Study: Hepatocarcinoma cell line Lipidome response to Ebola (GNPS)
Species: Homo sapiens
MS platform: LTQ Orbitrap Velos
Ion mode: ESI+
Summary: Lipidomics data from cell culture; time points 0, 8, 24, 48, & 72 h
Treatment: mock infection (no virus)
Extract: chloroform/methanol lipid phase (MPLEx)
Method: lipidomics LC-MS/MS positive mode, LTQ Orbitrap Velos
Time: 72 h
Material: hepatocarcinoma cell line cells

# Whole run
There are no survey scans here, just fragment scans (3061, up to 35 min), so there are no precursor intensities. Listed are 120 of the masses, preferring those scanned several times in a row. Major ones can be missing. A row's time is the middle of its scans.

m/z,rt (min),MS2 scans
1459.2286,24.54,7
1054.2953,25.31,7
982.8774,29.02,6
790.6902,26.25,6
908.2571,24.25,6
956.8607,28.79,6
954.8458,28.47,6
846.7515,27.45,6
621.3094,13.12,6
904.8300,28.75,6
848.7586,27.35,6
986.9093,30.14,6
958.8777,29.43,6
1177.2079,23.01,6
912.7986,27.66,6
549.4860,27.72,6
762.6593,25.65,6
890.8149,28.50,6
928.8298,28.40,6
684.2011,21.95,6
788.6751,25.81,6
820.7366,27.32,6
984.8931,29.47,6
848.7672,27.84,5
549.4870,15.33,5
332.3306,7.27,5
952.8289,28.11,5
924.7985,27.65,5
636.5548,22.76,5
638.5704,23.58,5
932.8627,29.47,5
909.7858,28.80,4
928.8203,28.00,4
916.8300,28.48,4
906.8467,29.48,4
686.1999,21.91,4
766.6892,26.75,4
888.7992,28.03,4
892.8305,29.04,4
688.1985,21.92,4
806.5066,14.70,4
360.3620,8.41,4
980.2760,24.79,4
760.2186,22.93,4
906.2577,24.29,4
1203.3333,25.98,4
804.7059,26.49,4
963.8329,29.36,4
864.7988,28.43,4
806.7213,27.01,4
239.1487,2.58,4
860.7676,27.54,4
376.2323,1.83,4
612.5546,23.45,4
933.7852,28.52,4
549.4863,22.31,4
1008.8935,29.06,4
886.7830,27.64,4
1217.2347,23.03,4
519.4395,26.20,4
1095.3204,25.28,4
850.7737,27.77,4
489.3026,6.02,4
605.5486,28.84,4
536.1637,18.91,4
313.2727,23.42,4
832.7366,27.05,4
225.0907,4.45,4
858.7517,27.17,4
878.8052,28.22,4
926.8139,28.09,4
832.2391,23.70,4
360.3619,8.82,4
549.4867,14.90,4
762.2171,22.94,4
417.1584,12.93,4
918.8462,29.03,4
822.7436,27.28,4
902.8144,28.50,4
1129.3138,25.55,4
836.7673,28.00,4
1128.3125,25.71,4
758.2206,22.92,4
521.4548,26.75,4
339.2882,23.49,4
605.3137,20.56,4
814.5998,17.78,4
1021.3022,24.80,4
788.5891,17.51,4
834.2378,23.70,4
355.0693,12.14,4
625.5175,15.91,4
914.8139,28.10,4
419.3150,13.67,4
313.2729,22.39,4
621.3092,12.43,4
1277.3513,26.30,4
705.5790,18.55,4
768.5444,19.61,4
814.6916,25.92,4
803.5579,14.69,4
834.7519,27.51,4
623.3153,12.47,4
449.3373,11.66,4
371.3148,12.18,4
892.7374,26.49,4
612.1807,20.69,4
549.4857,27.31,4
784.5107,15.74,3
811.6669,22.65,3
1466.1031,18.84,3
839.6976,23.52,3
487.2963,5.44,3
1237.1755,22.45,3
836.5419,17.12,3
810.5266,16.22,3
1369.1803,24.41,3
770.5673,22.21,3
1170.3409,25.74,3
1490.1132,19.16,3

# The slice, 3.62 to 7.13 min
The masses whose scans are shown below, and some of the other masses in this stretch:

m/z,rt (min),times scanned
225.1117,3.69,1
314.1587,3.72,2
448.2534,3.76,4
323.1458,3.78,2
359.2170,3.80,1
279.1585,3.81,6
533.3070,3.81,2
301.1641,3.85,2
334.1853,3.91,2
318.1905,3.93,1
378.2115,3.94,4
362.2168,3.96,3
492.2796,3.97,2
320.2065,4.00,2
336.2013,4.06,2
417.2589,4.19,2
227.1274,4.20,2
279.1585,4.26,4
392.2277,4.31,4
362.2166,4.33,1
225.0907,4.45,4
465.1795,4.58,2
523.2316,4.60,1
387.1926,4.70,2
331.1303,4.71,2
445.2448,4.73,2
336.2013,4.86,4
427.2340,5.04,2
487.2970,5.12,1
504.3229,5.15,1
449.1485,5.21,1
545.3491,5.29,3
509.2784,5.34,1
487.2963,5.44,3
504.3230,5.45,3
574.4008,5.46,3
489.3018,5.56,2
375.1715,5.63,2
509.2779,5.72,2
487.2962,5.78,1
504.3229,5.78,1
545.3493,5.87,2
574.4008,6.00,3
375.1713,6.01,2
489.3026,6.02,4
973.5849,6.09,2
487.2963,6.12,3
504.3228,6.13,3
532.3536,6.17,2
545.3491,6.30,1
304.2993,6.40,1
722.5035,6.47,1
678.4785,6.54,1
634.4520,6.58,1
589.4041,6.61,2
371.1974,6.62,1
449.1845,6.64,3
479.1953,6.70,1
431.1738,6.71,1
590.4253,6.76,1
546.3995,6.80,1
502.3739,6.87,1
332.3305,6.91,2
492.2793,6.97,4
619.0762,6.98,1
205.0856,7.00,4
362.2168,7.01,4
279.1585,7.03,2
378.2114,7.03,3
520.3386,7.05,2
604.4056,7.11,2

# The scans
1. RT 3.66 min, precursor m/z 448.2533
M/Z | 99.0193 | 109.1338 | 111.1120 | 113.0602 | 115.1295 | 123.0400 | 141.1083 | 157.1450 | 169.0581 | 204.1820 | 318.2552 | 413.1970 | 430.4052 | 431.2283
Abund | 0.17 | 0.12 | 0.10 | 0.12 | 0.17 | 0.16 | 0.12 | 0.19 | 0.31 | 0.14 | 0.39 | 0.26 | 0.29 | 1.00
Losses from the precursor: NH3 to 431.2283. Low-mass fragments fit 157.1450 C7H17N4+, 113.0602 C6H9O2+, 99.0193 C3H3N2O2+. Formula: undetermined. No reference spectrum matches.

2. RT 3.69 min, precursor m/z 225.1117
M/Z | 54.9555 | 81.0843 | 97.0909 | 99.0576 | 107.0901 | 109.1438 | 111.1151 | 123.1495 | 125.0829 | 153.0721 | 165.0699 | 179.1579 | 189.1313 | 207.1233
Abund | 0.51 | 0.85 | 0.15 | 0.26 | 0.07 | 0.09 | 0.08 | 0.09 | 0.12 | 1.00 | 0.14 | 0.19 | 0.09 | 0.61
Composition C12H17O4+; not identified further. A better scan would help confirm this. Some main peaks are unassigned, so the spectrum may be mixed.

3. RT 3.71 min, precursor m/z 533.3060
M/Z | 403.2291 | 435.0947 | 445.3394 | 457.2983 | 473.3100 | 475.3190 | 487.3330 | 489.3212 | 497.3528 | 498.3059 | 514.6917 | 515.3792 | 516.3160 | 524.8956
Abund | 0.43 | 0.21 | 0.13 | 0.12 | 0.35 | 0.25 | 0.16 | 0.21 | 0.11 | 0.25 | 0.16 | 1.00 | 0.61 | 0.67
Ion formula probably C25H45N2O10+. Another ion of the same compound would help confirm this. Some main peaks are unassigned, so the spectrum may be mixed.

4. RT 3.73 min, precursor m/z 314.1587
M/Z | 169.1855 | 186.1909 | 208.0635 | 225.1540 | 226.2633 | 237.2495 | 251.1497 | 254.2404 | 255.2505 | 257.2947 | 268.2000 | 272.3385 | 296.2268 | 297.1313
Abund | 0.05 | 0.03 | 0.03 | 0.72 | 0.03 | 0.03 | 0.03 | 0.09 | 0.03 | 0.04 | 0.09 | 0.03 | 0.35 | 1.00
Ion formula probably C15H24NO6+. A better scan would help confirm this. Some main peaks are unassigned, so the spectrum may be mixed.

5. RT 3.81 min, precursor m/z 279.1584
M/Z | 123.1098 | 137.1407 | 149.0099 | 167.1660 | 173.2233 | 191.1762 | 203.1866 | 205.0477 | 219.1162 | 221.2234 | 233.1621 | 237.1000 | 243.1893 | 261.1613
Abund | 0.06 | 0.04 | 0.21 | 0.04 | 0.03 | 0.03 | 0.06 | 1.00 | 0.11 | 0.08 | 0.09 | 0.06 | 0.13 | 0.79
Composition C16H23O4+; not identified further. A better scan would help confirm this. Some main peaks are unassigned, so the spectrum may be mixed.

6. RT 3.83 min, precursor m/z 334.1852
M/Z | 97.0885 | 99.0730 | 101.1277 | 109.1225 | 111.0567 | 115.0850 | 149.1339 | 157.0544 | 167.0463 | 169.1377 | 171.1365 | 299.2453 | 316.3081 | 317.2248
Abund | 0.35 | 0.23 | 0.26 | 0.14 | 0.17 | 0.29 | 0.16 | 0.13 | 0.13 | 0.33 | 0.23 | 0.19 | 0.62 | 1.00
Composition C15H28NO7+; not identified further. A better scan would help confirm this. Some main peaks are unassigned, so the spectrum may be mixed.

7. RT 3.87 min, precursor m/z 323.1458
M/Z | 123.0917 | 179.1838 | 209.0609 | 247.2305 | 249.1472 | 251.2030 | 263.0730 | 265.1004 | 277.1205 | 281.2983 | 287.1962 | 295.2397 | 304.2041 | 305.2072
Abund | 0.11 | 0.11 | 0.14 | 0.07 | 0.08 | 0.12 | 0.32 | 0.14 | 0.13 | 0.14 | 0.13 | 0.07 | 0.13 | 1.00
Ion formula probably C15H24NaO6+. Another ion of the same compound would help confirm this. Some main peaks are unassigned, so the spectrum may be mixed.

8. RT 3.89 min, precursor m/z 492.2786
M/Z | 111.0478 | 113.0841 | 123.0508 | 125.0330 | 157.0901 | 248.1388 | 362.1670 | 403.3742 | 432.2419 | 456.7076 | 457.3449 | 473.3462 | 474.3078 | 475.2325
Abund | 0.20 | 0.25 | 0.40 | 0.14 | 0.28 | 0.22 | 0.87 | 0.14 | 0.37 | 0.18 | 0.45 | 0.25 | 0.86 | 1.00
Composition C23H42NO10+; not identified further. A better scan would help confirm this. Some main peaks are unassigned, so the spectrum may be mixed.

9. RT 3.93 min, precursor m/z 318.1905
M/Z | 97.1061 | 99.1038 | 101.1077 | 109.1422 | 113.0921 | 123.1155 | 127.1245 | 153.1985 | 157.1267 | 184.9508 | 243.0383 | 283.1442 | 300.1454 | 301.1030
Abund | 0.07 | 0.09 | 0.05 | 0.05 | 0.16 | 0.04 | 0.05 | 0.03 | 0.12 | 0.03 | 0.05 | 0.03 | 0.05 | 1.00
Composition C15H28NO6+; not identified further. A better scan would help confirm this. Some main peaks are unassigned, so the spectrum may be mixed.

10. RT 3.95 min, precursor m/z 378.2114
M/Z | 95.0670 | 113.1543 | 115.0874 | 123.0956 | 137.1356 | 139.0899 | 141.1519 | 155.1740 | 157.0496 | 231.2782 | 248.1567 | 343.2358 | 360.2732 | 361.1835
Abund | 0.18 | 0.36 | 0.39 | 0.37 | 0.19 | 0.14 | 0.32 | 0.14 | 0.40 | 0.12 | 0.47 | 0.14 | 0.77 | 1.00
Low-mass fragments fit 157.0496 C7H9O4+. Formula: undetermined. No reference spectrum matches.

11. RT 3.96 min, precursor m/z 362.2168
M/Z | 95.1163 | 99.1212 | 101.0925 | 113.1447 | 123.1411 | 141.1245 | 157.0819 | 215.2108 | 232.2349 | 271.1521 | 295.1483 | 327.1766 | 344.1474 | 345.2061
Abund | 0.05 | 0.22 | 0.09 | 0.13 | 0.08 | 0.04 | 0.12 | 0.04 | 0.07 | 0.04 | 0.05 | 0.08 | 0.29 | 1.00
Composition C17H32NO7+; not identified further. A better scan would help confirm this. Some main peaks are unassigned, so the spectrum may be mixed.

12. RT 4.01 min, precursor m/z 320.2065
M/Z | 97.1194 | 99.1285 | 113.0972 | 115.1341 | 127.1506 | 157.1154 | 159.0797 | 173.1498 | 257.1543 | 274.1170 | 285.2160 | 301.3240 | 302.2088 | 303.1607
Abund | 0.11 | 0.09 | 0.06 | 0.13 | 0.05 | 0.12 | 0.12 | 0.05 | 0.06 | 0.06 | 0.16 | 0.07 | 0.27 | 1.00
Ion formula probably C15H30NO6+. A better scan would help confirm this. Some main peaks are unassigned, so the spectrum may be mixed.

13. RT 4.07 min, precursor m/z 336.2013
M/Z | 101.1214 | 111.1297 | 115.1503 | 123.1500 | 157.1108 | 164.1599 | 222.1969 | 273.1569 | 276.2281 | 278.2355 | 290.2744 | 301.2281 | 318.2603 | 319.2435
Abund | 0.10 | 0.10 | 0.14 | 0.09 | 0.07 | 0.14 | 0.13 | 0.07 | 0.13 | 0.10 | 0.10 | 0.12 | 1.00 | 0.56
Ion formula probably C15H30NO7+. Another ion of the same compound would help confirm this. Some main peaks are unassigned, so the spectrum may be mixed.

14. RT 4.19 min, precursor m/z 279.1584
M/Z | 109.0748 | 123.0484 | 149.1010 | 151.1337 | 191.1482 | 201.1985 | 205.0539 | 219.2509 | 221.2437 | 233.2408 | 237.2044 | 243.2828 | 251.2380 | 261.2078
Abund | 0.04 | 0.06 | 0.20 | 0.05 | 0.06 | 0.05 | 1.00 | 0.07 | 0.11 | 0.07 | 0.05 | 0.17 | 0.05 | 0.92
Composition C16H23O4+; not identified further. A better scan would help confirm this. Some main peaks are unassigned, so the spectrum may be mixed.

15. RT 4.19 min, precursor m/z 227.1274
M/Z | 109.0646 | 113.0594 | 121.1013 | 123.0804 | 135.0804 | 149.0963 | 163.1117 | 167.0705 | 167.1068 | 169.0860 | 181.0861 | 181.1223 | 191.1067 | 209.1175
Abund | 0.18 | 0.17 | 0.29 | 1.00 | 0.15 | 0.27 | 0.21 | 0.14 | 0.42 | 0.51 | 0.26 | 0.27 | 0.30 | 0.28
Composition C12H19O4+; not identified further.
Peaks: 209.1175: C12H17O3+; 191.1067: C12H15O2+; 181.1223: C11H17O2+; 181.0861: C10H13O3+; 169.0860: C9H13O3+; 167.1068: C10H15O2+; 167.0705: C9H11O3+; 163.1117: C11H15O+; 149.0963: C10H13O+; 135.0804: C9H11O+; 123.0804: C8H11O+; 121.1013: C9H13+; 113.0594: C6H9O2+; 109.0646: C7H9O+

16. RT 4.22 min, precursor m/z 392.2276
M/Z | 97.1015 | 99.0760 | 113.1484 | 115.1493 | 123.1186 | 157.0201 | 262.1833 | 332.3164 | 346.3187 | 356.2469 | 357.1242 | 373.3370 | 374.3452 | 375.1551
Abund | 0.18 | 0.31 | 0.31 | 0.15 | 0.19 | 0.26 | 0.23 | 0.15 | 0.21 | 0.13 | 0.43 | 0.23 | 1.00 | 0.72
Ion formula probably C18H34NO8+. A better scan would help confirm this. Some main peaks are unassigned, so the spectrum may be mixed.

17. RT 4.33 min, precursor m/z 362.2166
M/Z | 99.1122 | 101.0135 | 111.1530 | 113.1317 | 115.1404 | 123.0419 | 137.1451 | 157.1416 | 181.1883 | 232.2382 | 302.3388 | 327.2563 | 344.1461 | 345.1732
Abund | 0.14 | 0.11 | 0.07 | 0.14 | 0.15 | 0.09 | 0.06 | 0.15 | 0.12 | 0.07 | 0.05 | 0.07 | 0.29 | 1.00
Composition C17H32NO7+; not identified further. A better scan would help confirm this. Some main peaks are unassigned, so the spectrum may be mixed.

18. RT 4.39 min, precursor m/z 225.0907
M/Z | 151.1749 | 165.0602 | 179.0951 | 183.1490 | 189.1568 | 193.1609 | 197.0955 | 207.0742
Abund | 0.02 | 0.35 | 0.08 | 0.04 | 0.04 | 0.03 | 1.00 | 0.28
Tentatively methyl 2-hydroxy-2,2-diphenylacetate, COC(=O)C(O)(c1ccccc1)c1ccccc1 (C15H14O3, [M+H-H2O]+). A better scan would help confirm this.
Chance of each structure for C15H14O3 [M+H-H2O]+: 0.63 methyl 2-hydroxy-2,2-diphenylacetate, COC(=O)C(O)(c1ccccc1)c1ccccc1; 0.37 something else
Peaks: 197.0955: C14H13O+

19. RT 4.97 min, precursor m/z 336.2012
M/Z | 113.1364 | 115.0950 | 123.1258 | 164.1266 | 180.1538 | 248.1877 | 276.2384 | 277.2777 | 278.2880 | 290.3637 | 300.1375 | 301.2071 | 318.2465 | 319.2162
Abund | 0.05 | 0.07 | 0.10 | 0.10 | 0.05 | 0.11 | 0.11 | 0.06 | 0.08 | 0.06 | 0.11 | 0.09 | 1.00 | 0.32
Ion formula probably C15H30NO7+. Another ion of the same compound would help confirm this. Some main peaks are unassigned, so the spectrum may be mixed.

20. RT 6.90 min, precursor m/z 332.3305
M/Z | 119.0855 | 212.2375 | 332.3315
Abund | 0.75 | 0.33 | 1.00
Likely dodecyl-[(4-ethylphenyl)methyl]-dimethylazanium, CCCCCCCCCCCC[N+](C)(C)Cc1ccc(CC)cc1 or a close isomer (C23H42N, [M]+). Likely class: Benzene and substituted derivatives.
Peaks: 332.3315: precursor; 212.2375: C14H30N+; 119.0855: C9H11+

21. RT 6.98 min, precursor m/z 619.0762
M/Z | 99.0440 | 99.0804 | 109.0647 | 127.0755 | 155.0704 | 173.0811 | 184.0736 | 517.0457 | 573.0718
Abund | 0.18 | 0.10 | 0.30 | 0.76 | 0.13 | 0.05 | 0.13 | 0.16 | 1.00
Ion C23H23O20+; neutral C23H22O20, RDBE 13; structure open.
Peaks: 573.0718: C22H21O18+; 517.0457: C19H17O17+; 173.0811: C8H13O4+; 155.0704: C8H11O3+; 127.0755: C7H11O2+; 109.0647: C7H9O+; 99.0804: C6H11O+; 99.0440: C5H7O2+

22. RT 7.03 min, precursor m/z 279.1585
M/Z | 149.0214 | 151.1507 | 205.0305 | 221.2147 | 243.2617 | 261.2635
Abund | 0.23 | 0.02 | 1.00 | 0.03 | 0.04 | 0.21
Composition C16H23O4+; not identified further. A better scan would help confirm this. Some main peaks are unassigned, so the spectrum may be mixed.

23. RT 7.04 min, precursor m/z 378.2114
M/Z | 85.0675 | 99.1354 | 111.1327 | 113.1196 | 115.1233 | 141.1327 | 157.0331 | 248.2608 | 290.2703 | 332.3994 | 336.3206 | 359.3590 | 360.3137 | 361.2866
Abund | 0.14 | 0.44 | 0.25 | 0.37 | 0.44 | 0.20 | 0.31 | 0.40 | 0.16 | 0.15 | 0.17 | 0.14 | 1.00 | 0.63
Ion formula probably C17H32NO8+. A better scan would help confirm this. Some main peaks are unassigned, so the spectrum may be mixed.

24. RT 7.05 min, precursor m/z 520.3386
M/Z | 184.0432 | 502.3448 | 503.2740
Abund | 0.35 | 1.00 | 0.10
Composition C26H51NO7P+; not identified further. A better scan would help confirm this. Some main peaks are unassigned, so the spectrum may be mixed.

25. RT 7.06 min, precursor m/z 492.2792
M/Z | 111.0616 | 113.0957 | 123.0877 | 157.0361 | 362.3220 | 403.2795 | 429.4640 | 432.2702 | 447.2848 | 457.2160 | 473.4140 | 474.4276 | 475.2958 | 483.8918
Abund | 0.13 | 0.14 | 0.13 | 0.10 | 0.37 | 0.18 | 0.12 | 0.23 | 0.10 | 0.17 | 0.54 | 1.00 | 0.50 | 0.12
Composition C23H42NO10+; not identified further. A better scan would help confirm this. Some main peaks are unassigned, so the spectrum may be mixed.

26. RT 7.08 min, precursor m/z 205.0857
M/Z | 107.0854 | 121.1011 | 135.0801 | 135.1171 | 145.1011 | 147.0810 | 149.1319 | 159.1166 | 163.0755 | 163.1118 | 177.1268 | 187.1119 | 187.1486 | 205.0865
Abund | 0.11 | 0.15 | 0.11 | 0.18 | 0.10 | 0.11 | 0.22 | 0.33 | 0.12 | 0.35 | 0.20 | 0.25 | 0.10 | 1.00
Ion formula probably C12H13O3+. A better scan would help confirm this.

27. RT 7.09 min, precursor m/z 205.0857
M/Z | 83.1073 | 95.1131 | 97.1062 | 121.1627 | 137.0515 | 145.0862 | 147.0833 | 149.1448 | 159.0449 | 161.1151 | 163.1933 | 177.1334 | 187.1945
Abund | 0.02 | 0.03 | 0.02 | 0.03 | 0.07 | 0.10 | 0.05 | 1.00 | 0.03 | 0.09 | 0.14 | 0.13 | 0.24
Ion formula probably C12H13O3+. A better scan would help confirm this. Some main peaks are unassigned, so the spectrum may be mixed.

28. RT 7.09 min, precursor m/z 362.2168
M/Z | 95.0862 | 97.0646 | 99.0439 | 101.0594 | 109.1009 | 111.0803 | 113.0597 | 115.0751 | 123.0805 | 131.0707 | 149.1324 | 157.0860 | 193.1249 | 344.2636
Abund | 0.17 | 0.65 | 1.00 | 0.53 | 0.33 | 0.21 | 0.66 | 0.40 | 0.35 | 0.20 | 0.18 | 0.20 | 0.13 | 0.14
C17H32NO7+; most likely C17H28O7 as [M+NH4]+. No structure assigned.
Peaks: 157.0860: C8H13O3+; 149.1324: C11H17+; 131.0707: C6H11O3+; 123.0805: C8H11O+; 115.0751: C6H11O2+; 113.0597: C6H9O2+; 111.0803: C7H11O+; 109.1009: C8H13+; 101.0594: C5H9O2+; 99.0439: C5H7O2+; 97.0646: C6H9O+; 95.0862: C7H11+

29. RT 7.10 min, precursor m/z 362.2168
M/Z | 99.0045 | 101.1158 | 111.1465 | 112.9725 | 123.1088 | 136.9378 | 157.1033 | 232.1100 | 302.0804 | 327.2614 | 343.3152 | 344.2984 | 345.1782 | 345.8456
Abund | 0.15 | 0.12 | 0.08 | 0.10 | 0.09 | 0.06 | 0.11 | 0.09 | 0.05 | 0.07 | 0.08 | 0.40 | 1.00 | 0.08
Composition C17H32NO7+; not identified further. A better scan would help confirm this.

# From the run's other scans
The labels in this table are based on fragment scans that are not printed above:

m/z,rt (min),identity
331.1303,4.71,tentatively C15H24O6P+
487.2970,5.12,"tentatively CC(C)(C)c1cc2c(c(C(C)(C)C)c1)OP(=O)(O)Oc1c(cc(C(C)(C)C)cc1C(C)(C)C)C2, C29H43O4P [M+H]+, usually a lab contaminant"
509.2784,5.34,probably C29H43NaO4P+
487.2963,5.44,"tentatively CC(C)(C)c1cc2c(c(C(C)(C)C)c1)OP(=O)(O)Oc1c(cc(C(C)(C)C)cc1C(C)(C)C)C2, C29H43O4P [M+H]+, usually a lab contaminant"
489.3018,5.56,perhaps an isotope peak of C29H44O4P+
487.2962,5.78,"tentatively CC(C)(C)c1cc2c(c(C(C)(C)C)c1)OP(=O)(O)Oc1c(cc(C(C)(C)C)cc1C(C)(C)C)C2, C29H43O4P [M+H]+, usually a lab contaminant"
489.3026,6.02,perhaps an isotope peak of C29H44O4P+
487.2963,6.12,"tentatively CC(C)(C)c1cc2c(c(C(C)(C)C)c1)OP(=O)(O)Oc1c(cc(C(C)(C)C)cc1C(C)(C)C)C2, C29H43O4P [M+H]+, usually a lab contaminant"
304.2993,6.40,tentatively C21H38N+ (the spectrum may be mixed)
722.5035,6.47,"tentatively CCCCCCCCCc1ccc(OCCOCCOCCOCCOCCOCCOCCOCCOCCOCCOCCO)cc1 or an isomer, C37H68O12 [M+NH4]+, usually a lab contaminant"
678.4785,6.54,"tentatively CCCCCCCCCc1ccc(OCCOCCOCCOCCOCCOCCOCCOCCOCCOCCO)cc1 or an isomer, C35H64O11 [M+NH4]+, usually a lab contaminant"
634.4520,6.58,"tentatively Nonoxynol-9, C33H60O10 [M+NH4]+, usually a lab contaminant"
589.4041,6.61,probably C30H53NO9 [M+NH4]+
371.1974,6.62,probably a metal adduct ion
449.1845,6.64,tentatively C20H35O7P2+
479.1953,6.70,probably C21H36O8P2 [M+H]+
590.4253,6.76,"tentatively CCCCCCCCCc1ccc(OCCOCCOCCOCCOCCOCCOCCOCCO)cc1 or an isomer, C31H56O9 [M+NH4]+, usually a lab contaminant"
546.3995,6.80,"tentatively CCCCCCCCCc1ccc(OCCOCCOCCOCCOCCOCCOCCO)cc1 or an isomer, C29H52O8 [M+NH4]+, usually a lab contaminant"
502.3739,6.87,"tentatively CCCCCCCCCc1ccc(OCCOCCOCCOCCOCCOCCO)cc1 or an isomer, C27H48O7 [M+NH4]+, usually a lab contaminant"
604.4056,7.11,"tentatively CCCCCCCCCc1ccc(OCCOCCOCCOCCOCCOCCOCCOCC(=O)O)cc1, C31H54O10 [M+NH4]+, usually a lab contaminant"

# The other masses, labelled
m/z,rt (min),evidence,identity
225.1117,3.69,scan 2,probably C12H17O4+ (the spectrum may be mixed)
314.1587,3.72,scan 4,tentatively C15H24NO6+ (the spectrum may be mixed)
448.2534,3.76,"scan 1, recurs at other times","not assigned (perhaps background, or a peak's tail)"
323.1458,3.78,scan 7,tentatively C15H24NaO6+ (the spectrum may be mixed)
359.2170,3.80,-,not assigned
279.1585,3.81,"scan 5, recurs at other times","probably C16H23O4+ (the spectrum may be mixed) (perhaps background, or a peak's tail)"
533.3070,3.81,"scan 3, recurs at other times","tentatively C25H45N2O10+ (the spectrum may be mixed) (perhaps background, or a peak's tail)"
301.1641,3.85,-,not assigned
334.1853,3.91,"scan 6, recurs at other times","probably C15H28NO7+ (the spectrum may be mixed) (perhaps background, or a peak's tail)"
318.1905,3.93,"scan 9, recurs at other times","probably C15H28NO6+ (the spectrum may be mixed) (perhaps background, or a peak's tail)"
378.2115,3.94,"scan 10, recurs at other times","not assigned (perhaps background, or a peak's tail)"
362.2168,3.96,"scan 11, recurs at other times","probably C17H32NO7+ (the spectrum may be mixed) (perhaps background, or a peak's tail)"
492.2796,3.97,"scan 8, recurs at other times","probably C23H42NO10+ (the spectrum may be mixed) (perhaps background, or a peak's tail)"
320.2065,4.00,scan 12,tentatively C15H30NO6+ (the spectrum may be mixed)
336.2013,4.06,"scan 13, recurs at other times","tentatively C15H30NO7+ (the spectrum may be mixed) (perhaps background, or a peak's tail)"
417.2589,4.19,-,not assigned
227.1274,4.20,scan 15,C12H19O4+
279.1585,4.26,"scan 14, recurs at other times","probably C16H23O4+ (the spectrum may be mixed) (perhaps background, or a peak's tail)"
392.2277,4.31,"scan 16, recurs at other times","tentatively C18H34NO8+ (the spectrum may be mixed) (perhaps background, or a peak's tail)"
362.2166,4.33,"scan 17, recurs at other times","probably C17H32NO7+ (the spectrum may be mixed) (perhaps background, or a peak's tail)"
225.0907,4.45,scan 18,"tentatively methyl 2-hydroxy-2,2-diphenylacetate, C15H14O3 [M+H-H2O]+"
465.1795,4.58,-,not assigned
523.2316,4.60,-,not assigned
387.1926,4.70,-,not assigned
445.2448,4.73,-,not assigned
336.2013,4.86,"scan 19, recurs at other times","tentatively C15H30NO7+ (the spectrum may be mixed) (perhaps background, or a peak's tail)"
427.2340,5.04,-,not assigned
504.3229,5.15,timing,"probably [M+NH4]+ of the molecule that gives 487.2970 (C29H43O4P), usually a lab contaminant"
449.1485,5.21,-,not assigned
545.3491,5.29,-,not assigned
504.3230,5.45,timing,"probably [M+NH4]+ of the molecule that gives 487.2963 (C29H43O4P), usually a lab contaminant"
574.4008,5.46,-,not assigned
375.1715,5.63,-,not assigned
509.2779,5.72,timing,"probably [M+Na]+ of the molecule that gives 487.2962 (C29H43O4P), usually a lab contaminant"
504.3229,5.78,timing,"probably [M+NH4]+ of the molecule that gives 487.2962 (C29H43O4P), usually a lab contaminant"
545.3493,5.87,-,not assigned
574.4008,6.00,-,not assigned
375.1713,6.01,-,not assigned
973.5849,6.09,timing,"probably [2M+H]+ of the molecule that gives 487.2963 (C29H43O4P), usually a lab contaminant"
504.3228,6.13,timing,"probably [M+NH4]+ of the molecule that gives 487.2963 (C29H43O4P), usually a lab contaminant"
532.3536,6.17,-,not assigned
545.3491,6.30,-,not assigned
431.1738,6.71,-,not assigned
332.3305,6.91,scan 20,"likely dodecyl-[(4-ethylphenyl)methyl]-dimethylazanium or an isomer, C23H42N [M]+, usually a lab contaminant"
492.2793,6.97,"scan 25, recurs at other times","probably C23H42NO10+ (the spectrum may be mixed) (perhaps background, or a peak's tail)"
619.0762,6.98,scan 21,C23H23O20+
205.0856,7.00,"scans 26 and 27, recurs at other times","tentatively C12H13O3+ (perhaps background, or a peak's tail)"
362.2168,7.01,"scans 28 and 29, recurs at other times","probably C17H28O7 [M+NH4]+ (perhaps background, or a peak's tail)"
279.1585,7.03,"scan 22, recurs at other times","probably C16H23O4+ (the spectrum may be mixed) (perhaps background, or a peak's tail)"
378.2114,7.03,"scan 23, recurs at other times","tentatively C17H32NO8+ (the spectrum may be mixed) (perhaps background, or a peak's tail)"
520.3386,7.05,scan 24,probably C26H51NO7P+ (the spectrum may be mixed)

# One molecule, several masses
- At 5.12 min, 2 masses probably come from one molecule, tentatively CC(C)(C)c1cc2c(c(C(C)(C)C)c1)OP(=O)(O)Oc1c(cc(C(C)(C)C)cc1C(C)(C)C)C2 (C29H43O4P), usually a lab contaminant: 487.2970 [M+H]+ and 504.3229 [M+NH4]+.
- At 5.44 min, 2 masses probably come from one molecule, tentatively CC(C)(C)c1cc2c(c(C(C)(C)C)c1)OP(=O)(O)Oc1c(cc(C(C)(C)C)cc1C(C)(C)C)C2 (C29H43O4P), usually a lab contaminant: 487.2963 [M+H]+ and 504.3230 [M+NH4]+.
- At 5.78 min, 3 masses probably come from one molecule, tentatively CC(C)(C)c1cc2c(c(C(C)(C)C)c1)OP(=O)(O)Oc1c(cc(C(C)(C)C)cc1C(C)(C)C)C2 (C29H43O4P), usually a lab contaminant: 487.2962 [M+H]+, 509.2779 [M+Na]+ and 504.3229 [M+NH4]+.
- At 6.12 min, 3 masses probably come from one molecule, tentatively CC(C)(C)c1cc2c(c(C(C)(C)C)c1)OP(=O)(O)Oc1c(cc(C(C)(C)C)cc1C(C)(C)C)C2 (C29H43O4P), usually a lab contaminant: 487.2963 [M+H]+, 504.3228 [M+NH4]+ and 973.5849 [2M+H]+.